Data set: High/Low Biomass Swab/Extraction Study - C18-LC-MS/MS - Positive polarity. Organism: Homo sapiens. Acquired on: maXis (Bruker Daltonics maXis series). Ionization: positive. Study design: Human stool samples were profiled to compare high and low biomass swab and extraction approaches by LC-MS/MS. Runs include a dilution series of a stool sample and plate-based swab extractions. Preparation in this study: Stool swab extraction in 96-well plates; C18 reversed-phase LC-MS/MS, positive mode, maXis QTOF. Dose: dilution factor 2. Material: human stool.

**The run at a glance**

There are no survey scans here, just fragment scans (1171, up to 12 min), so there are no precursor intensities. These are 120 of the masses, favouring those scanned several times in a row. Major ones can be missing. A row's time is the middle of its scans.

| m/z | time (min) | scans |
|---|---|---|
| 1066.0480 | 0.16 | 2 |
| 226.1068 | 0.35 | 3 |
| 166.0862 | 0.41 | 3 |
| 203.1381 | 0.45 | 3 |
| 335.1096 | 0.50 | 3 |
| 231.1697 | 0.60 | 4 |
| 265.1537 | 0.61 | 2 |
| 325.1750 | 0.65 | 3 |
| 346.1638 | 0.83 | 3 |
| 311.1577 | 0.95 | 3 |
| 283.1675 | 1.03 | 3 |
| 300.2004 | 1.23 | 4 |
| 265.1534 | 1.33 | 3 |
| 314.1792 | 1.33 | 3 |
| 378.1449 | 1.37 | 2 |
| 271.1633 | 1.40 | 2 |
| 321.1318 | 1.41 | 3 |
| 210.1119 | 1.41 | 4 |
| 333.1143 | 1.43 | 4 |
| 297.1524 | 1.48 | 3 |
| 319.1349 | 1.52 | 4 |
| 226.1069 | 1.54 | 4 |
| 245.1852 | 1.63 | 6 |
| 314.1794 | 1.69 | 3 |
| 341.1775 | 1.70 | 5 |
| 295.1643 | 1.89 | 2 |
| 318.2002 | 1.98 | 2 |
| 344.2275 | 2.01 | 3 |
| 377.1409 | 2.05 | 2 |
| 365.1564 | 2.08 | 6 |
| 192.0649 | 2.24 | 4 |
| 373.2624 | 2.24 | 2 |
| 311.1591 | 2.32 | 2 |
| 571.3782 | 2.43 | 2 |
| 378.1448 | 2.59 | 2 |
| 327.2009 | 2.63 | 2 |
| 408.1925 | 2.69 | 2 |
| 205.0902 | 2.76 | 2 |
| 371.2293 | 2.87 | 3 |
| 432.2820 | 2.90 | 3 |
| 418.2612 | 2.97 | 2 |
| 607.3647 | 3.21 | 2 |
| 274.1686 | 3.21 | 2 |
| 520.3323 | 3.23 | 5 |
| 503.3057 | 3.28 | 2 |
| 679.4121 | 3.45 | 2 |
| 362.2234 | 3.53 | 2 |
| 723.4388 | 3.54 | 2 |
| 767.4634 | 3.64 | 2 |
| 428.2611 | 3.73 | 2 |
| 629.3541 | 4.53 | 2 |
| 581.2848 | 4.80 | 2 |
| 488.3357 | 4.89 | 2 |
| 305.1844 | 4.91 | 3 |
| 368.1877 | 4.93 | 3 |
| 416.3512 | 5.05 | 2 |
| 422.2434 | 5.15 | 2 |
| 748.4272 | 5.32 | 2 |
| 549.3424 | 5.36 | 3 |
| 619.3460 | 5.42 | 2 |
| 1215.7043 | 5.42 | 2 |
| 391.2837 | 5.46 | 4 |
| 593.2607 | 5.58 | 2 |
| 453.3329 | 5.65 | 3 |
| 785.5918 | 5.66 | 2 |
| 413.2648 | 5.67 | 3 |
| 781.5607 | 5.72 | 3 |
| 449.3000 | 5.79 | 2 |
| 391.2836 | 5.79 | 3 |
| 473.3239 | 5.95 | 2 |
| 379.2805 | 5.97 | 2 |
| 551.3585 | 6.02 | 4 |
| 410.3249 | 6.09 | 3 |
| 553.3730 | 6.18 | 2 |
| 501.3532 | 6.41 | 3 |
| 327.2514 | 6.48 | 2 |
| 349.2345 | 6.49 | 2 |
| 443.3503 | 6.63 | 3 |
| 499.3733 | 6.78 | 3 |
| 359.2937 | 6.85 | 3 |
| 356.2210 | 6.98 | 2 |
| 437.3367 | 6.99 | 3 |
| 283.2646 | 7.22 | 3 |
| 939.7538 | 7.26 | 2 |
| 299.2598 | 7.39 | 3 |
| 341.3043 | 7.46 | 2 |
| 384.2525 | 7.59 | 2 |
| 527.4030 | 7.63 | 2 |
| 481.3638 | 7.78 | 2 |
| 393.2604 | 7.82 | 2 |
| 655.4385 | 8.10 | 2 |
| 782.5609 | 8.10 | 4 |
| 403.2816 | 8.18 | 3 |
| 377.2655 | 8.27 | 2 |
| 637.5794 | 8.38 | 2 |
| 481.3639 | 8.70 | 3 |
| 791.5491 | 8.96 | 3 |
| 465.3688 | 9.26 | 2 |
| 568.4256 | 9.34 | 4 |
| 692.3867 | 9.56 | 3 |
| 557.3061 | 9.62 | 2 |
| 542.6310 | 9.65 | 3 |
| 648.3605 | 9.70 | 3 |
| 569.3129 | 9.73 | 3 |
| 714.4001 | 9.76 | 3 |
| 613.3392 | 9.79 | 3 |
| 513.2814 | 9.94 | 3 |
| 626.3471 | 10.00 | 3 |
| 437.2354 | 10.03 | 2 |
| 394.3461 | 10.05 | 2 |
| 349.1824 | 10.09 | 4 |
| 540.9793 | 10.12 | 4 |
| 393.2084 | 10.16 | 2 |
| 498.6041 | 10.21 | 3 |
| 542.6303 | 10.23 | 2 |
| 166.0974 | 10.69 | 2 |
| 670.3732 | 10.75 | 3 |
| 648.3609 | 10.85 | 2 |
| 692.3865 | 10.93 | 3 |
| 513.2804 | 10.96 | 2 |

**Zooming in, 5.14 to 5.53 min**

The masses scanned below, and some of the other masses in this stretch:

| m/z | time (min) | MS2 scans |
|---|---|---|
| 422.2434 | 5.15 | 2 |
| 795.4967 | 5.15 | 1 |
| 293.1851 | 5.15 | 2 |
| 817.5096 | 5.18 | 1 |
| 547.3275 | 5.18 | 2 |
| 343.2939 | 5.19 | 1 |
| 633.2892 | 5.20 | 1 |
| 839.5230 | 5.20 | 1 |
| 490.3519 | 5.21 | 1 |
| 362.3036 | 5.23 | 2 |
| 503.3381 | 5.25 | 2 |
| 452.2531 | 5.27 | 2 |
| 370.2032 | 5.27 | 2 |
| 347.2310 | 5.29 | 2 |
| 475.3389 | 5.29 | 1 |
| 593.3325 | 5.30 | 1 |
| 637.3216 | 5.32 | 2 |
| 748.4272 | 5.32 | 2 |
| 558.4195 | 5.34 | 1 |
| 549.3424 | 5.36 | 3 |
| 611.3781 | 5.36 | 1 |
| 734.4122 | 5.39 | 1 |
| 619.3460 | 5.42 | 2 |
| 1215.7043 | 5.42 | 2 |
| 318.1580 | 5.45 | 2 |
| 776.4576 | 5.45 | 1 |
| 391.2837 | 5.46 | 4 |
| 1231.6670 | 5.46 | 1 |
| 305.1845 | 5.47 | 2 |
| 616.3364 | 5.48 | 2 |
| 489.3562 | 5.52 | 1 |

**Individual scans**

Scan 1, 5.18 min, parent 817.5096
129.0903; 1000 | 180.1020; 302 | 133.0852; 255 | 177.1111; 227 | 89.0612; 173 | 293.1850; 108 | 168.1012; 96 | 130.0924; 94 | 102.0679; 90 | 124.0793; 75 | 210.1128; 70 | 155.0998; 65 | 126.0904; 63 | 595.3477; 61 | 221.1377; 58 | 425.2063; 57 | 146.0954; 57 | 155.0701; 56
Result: Fragments with one fitting formula: 155.0701 C8H11O3+, 146.0954 C10H12N+.

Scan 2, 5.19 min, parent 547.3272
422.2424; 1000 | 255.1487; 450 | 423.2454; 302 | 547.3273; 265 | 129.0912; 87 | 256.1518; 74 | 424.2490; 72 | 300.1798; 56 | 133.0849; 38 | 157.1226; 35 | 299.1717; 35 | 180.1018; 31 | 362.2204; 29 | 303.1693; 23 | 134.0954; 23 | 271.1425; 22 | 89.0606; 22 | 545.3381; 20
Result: C32H43N4O4+; most likely C32H42N4O4 as [M+H]+. No structure assigned. (p = 0.79). Class: Tetrapyrroles and derivatives.
Peak formulas, by exact mass: m/z 547.3273 precursor; m/z 422.2424 C25H32N3O3+; m/z 255.1487 C16H19N2O+; m/z 129.0912 C7H13O2+

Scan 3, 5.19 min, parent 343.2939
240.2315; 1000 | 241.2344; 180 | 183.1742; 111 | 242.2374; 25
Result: Composition C19H39N2O3+; not identified further. (p = 1.00). Class: Carboxylic acids and derivatives.
Peak formulas, by exact mass: m/z 240.2315 C15H30NO+; m/z 183.1742 C12H23O+

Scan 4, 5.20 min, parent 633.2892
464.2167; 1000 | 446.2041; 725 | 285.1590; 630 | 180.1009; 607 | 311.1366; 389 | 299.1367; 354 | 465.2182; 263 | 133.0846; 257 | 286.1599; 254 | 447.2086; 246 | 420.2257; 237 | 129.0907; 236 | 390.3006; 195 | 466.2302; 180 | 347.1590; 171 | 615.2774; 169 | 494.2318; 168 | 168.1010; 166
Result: Composition C34H41N4O8+; not identified further. (p = 0.92). Class: Tetrapyrroles and derivatives.
Peak formulas, by exact mass: m/z 615.2774 C34H39N4O7+ loss of H2O; m/z 494.2318 C32H32NO4+; m/z 466.2302 C26H32N3O5+; m/z 464.2167 C26H30N3O5+; m/z 446.2041 C26H28N3O4+; m/z 420.2257 C25H30N3O3+; m/z 347.1590 C18H23N2O5+; m/z 311.1366 C18H19N2O3+; m/z 299.1367 C17H19N2O3+; m/z 285.1590 C17H21N2O2+; m/z 180.1009 C10H14NO2+; m/z 168.1010 C9H14NO2+; m/z 129.0907 C7H13O2+

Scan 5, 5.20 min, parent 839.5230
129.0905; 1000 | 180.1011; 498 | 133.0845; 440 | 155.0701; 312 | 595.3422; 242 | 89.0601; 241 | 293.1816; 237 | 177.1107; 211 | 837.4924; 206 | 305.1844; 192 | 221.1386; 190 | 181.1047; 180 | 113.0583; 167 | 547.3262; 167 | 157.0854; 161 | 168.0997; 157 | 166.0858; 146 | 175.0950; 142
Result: Fragments with one fitting formula: 157.0854 C8H13O3+, 155.0701 C8H11O3+, 129.0905 C7H13O2+, 89.0601 C4H9O2+.

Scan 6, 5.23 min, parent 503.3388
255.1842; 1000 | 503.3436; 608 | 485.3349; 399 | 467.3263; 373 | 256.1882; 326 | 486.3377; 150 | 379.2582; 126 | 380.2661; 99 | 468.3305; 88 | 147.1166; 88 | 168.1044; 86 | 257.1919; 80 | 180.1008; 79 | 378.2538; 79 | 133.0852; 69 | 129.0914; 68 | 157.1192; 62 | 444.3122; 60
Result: Fragments with one fitting formula: 147.1166 C11H15+.

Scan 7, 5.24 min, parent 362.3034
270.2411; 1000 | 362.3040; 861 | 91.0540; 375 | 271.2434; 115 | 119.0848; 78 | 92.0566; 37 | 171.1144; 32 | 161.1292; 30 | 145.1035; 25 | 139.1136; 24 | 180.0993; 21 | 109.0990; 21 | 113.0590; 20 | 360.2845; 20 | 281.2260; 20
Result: Ion formula probably C23H40NO2+. This scan alone may not settle the call. (p = 0.80).
Peak formulas, by exact mass: m/z 362.3040 precursor; m/z 270.2411 C16H32NO2+ loss of C7H8; m/z 119.0848 C9H11+; m/z 91.0540 C7H7+

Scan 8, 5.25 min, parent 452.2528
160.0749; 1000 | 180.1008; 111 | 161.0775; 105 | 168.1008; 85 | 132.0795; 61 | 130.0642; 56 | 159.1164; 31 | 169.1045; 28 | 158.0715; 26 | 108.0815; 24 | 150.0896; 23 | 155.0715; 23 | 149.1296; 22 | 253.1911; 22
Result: Ion formula probably C26H34N3O4+. (p = 0.81).
Peak formulas, by exact mass: m/z 180.1008 C10H14NO2+; m/z 168.1008 C9H14NO2+; m/z 160.0749 C10H10NO+; m/z 132.0795 C9H10N+; m/z 130.0642 C9H8N+

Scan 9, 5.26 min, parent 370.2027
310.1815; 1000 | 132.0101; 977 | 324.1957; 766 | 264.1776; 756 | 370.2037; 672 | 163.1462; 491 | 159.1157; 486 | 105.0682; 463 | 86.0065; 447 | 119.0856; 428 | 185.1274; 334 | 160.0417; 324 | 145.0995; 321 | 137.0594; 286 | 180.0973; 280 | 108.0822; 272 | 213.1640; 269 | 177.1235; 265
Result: Ion formula probably C19H32NO4S+. This scan alone may not settle the call. (p = 0.75).
Peak formulas, by exact mass: m/z 370.2037 precursor; m/z 310.1815 C17H28NO2S+ loss of C2H4O2; m/z 264.1776 C16H26NS+; m/z 213.1640 C16H21+; m/z 160.0417 C6H10NO2S+; m/z 159.1157 C12H15+; m/z 137.0594 C8H9O2+; m/z 132.0101 C4H6NO2S+; m/z 119.0856 C9H11+; m/z 86.0065 C3H4NS+

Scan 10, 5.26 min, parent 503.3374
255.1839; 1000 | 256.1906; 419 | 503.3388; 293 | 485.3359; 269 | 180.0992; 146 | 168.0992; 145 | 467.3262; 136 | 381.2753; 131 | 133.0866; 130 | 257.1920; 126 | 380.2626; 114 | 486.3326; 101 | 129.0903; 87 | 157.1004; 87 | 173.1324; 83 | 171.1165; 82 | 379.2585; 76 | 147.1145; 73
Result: Fragments with one fitting formula: 173.1324 C13H17+, 171.1165 C13H15+, 157.1004 C12H13+.

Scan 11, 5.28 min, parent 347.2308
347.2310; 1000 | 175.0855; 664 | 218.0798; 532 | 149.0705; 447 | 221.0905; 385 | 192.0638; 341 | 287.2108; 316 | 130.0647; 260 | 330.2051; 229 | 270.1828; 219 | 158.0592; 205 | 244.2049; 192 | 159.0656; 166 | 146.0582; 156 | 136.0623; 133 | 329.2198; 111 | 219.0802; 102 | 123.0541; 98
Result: C20H31N2O3+; most likely C20H30N2O3 as [M+H]+. No structure assigned. (p = 0.89).
Peak formulas, by exact mass: m/z 347.2310 precursor; m/z 330.2051 C20H28NO3+ loss of NH3; m/z 329.2198 C20H29N2O2+ loss of H2O; m/z 287.2108 C18H27N2O+ loss of C2H4O2; m/z 244.2049 C17H26N+; m/z 221.0905 C11H13N2O3+; m/z 218.0798 C12H12NO3+; m/z 175.0855 C10H11N2O+; m/z 158.0592 C10H8NO+; m/z 149.0705 C8H9N2O+; m/z 136.0623 C7H8N2O+•; m/z 130.0647 C9H8N+; m/z 123.0541 C6H7N2O+

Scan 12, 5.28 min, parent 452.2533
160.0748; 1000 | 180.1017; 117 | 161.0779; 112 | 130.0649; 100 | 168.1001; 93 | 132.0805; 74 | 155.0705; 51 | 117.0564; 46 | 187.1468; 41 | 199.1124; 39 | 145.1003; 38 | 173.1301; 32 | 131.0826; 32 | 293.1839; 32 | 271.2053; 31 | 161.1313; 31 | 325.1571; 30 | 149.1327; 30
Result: Ion formula probably C26H34N3O4+. (p = 0.81).
Peak formulas, by exact mass: m/z 187.1468 C14H19+; m/z 180.1017 C10H14NO2+; m/z 160.0748 C10H10NO+; m/z 155.0705 C8H11O3+; m/z 132.0805 C9H10N+; m/z 130.0649 C9H8N+

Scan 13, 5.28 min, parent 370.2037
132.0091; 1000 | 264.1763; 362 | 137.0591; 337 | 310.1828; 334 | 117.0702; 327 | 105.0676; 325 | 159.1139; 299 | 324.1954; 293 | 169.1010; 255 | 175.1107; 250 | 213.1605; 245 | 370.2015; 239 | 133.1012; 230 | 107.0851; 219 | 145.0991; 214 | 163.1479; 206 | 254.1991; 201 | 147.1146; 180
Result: Ion formula probably C19H32NO4S+.

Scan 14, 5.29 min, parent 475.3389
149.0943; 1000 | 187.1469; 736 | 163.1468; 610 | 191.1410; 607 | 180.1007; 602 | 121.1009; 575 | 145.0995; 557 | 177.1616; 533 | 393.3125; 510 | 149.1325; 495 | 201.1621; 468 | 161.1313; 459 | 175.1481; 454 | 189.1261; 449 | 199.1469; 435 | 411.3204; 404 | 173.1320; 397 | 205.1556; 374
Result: Fragments with one fitting formula: 173.1320 C13H17+, 163.1468 C12H19+, 161.1313 C12H17+, 149.1325 C11H17+, 121.1009 C9H13+.

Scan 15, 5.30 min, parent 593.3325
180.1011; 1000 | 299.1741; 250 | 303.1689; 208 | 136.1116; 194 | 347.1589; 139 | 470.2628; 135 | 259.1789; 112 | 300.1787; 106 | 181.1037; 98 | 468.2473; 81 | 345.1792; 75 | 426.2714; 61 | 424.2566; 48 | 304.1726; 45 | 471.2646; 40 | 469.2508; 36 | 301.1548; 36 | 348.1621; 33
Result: [M+H]+ of C33H44N4O6; best candidate, uncertain: Urobilinogen, CCC1=C(C)C(Cc2[nH]c(Cc3[nH]c(CC4NC(=O)C(C)=C4CC)c(C)c3CCC(=O)O)c(CCC(=O)O)c2C)NC1=O. (p = 0.59). Class: Tetrapyrroles and derivatives.
Candidates for C33H44N4O6 [M+H]+, with the chance of each: Urobilinogen, CCC1=C(C)C(Cc2[nH]c(Cc3[nH]c(CC4NC(=O)C(C)=C4CC)c(C)c3CCC(=O)O)c(CCC(=O)O)c2C)NC1=O, p=59%; CCC1=C(C)C(Cc2[nH]c(Cc3[nH]c(CC4NC(=O)C(CC)=C4C)c(C)c3CCC(=O)O)c(CCC(=O)O)c2C)NC1=O, p=8%; not listed, p=33%
Peak formulas, by exact mass: m/z 470.2628 C26H36N3O5+; m/z 468.2473 C26H34N3O5+; m/z 424.2566 C25H34N3O3+; m/z 347.1589 C18H23N2O5+; m/z 345.1792 C19H25N2O4+; m/z 303.1689 C17H23N2O3+; m/z 299.1741 C18H23N2O2+; m/z 259.1789 C16H23N2O+; m/z 180.1011 C10H14NO2+; m/z 136.1116 C9H14N+

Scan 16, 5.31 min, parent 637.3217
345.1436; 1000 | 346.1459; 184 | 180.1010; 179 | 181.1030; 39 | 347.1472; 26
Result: Ion formula probably C34H45N4O8+. (p = 0.64).
Peak formulas, by exact mass: m/z 345.1436 C18H21N2O5+; m/z 180.1010 C10H14NO2+

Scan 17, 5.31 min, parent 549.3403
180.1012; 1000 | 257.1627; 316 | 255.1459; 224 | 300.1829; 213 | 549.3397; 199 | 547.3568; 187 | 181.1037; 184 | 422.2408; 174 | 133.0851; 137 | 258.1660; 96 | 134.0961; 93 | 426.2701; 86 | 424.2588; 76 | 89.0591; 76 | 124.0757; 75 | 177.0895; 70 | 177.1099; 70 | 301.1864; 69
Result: Fragments with one fitting formula: 134.0961 C9H12N+, 124.0757 C7H10NO+, 89.0591 C4H9O2+.

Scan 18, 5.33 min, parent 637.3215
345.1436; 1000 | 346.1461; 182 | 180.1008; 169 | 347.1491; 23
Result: Ion formula probably C34H45N4O8+. (p = 0.64).
Peak formulas, by exact mass: m/z 345.1436 C18H21N2O5+; m/z 180.1008 C10H14NO2+

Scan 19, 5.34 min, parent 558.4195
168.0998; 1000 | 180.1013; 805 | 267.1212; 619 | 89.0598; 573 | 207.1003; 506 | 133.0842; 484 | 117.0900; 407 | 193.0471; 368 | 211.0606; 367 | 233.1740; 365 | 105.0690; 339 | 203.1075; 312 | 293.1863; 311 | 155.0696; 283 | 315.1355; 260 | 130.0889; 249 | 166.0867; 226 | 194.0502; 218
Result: Fragments with one fitting formula: 155.0696 C8H11O3+, 105.0690 C8H9+, 89.0598 C4H9O2+.

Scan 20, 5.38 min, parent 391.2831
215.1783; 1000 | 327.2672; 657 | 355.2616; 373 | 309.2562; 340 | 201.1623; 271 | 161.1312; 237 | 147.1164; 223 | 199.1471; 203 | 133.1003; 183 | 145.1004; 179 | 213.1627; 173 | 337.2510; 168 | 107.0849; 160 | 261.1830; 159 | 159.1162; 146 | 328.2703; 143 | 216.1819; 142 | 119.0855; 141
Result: [M+H]+ of 12-Ketolithocholic acid (C24H38O4); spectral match. CC(CCC(=O)O)C1CCC2C3CCC4CC(O)CCC4(C)C3CC(=O)C12C. Compound class: Lipids and lipid-like molecules > Steroids and steroid derivatives.
Peak formulas, by exact mass: m/z 355.2616 C24H35O2+ loss of 2 H2O; m/z 337.2510 C24H33O+ loss of 3 H2O; m/z 327.2672 C23H35O+ loss of CH2O2 + H2O; m/z 309.2562 C23H33+; m/z 261.1830 C17H25O2+; m/z 215.1783 C16H23+; m/z 213.1627 C16H21+; m/z 201.1623 C15H21+; m/z 199.1471 C15H19+; m/z 161.1312 C12H17+; m/z 159.1162 C12H15+; m/z 147.1164 C11H15+; m/z 145.1004 C11H13+; m/z 133.1003 C10H13+; m/z 119.0855 C9H11+; m/z 107.0849 C8H11+

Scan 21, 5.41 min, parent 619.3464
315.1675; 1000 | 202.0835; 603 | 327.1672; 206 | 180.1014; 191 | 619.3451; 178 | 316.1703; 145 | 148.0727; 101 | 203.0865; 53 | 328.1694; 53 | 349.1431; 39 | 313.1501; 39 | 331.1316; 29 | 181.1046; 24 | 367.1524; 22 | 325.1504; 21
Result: Likely Stercobilinogen, CCC1C(=O)NC(Cc2[nH]c(Cc3[nH]c(CC4NC(=O)C(C)C4CC)c(C)c3CCC(=O)O)c(CCC(=O)O)c2C)C1C (C33H48N4O6, [M+Na]+). (p = 0.76).
Candidates for C33H48N4O6 [M+Na]+, with the chance of each: Stercobilinogen, CCC1C(=O)NC(Cc2[nH]c(Cc3[nH]c(CC4NC(=O)C(C)C4CC)c(C)c3CCC(=O)O)c(CCC(=O)O)c2C)C1C, p=76%; not listed, p=24%
Peak formulas, by exact mass: m/z 619.3451 precursor; m/z 327.1672 C17H24N2NaO3+; m/z 315.1675 C16H24N2NaO3+; m/z 202.0835 C10H13NNaO2+; m/z 180.1014 C10H14NO2+; m/z 148.0727 C7H11NNaO+

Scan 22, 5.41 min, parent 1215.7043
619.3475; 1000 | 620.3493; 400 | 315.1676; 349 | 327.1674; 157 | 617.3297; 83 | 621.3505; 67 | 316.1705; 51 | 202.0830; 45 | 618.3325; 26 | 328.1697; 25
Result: Appears at about the same time as scan 21, and together they fit one molecule, C33H48N4O6, as [M+Na]+ there and [2M+Na]+ here. That would make the ion C66H96N8NaO12+.

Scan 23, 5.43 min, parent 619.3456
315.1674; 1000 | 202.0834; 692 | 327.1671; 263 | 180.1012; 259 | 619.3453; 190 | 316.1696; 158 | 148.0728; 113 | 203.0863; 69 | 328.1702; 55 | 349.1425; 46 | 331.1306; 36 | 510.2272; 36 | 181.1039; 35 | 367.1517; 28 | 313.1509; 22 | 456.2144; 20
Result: Likely Stercobilinogen, CCC1C(=O)NC(Cc2[nH]c(Cc3[nH]c(CC4NC(=O)C(C)C4CC)c(C)c3CCC(=O)O)c(CCC(=O)O)c2C)C1C (C33H48N4O6, [M+Na]+). (p = 0.75).
Candidates for C33H48N4O6 [M+Na]+, with the chance of each: Stercobilinogen, CCC1C(=O)NC(Cc2[nH]c(Cc3[nH]c(CC4NC(=O)C(C)C4CC)c(C)c3CCC(=O)O)c(CCC(=O)O)c2C)C1C, p=75%; not listed, p=25%
Peak formulas, by exact mass: m/z 619.3453 precursor; m/z 349.1425 C22H21O4+; m/z 327.1671 C17H24N2NaO3+; m/z 315.1674 C16H24N2NaO3+; m/z 202.0834 C10H13NNaO2+; m/z 180.1012 C10H14NO2+; m/z 148.0728 C7H11NNaO+

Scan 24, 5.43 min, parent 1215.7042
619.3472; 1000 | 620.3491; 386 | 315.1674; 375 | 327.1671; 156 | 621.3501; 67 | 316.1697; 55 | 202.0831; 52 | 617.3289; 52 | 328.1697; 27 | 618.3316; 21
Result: Appears at about the same time as scan 21, and together they fit one molecule, C33H48N4O6, as [M+Na]+ there and [2M+Na]+ here. That would make the ion C66H96N8NaO12+.

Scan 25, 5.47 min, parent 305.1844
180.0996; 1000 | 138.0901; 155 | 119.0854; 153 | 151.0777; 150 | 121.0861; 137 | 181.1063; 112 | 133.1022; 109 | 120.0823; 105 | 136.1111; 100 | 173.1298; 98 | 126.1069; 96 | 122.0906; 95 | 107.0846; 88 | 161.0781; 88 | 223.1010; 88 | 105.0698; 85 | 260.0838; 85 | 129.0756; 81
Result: Fragments with one fitting formula: 136.1111 C9H14N+, 121.0861 C5H13O3+, 119.0854 C9H11+, 107.0846 C8H11+, 105.0698 C8H9+.

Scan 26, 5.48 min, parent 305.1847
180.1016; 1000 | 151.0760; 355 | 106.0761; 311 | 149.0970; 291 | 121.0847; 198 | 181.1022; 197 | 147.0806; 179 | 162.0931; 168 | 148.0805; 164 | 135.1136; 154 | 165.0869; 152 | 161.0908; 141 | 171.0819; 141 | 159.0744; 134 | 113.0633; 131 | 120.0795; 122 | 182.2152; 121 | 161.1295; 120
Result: Fragments with one fitting formula: 161.0908 C6H13N2O3+.

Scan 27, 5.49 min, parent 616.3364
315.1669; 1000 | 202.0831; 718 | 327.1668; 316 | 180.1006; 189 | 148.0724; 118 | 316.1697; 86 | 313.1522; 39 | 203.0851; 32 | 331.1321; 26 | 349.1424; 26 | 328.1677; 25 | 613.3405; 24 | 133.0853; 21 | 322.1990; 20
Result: Tentative formulas, best first: C36H46N3O6+ 0.10.

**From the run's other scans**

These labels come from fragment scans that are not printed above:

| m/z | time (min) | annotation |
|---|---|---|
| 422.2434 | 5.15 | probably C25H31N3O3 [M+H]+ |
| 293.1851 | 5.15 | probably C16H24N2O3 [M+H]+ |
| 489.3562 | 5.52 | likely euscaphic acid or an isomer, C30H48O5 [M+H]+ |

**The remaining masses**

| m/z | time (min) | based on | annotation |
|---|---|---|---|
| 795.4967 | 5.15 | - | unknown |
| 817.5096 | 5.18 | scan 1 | unknown |
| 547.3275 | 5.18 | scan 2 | probably C32H42N4O4 [M+H]+ |
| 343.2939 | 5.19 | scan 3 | C19H39N2O3+ |
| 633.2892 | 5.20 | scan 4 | C34H41N4O8+ |
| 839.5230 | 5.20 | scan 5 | unknown |
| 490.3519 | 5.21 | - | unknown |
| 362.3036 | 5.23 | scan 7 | tentatively C23H40NO2+ |
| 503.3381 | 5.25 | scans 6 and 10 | unknown |
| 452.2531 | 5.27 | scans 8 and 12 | tentatively C26H34N3O4+ |
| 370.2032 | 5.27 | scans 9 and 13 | tentatively C19H32NO4S+ |
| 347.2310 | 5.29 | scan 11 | probably C20H30N2O3 [M+H]+ |
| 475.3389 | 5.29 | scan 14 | unknown |
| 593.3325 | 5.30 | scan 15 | tentatively Urobilinogen, C33H44N4O6 [M+H]+ |
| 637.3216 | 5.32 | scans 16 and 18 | tentatively C34H45N4O8+ |
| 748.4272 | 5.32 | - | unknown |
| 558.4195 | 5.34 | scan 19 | unknown |
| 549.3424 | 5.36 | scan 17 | unknown |
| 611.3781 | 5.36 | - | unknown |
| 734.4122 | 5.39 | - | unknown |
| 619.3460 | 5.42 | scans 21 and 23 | likely Stercobilinogen, C33H48N4O6 [M+Na]+ |
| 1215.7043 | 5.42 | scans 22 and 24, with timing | probably [2M+Na]+ of the molecule that gives 619.3460 (likely Stercobilinogen) |
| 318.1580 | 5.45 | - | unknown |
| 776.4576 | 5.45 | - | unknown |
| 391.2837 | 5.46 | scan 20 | putatively 12-Ketolithocholic acid, C24H38O4 [M+H]+ |
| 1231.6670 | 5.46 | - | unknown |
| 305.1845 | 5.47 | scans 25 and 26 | unknown |
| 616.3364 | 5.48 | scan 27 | unknown |

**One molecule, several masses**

- At 5.42 min, 2 masses probably come from one molecule, likely Stercobilinogen (C33H48N4O6): 619.3460 [M+Na]+ and 1215.7043 [2M+Na]+.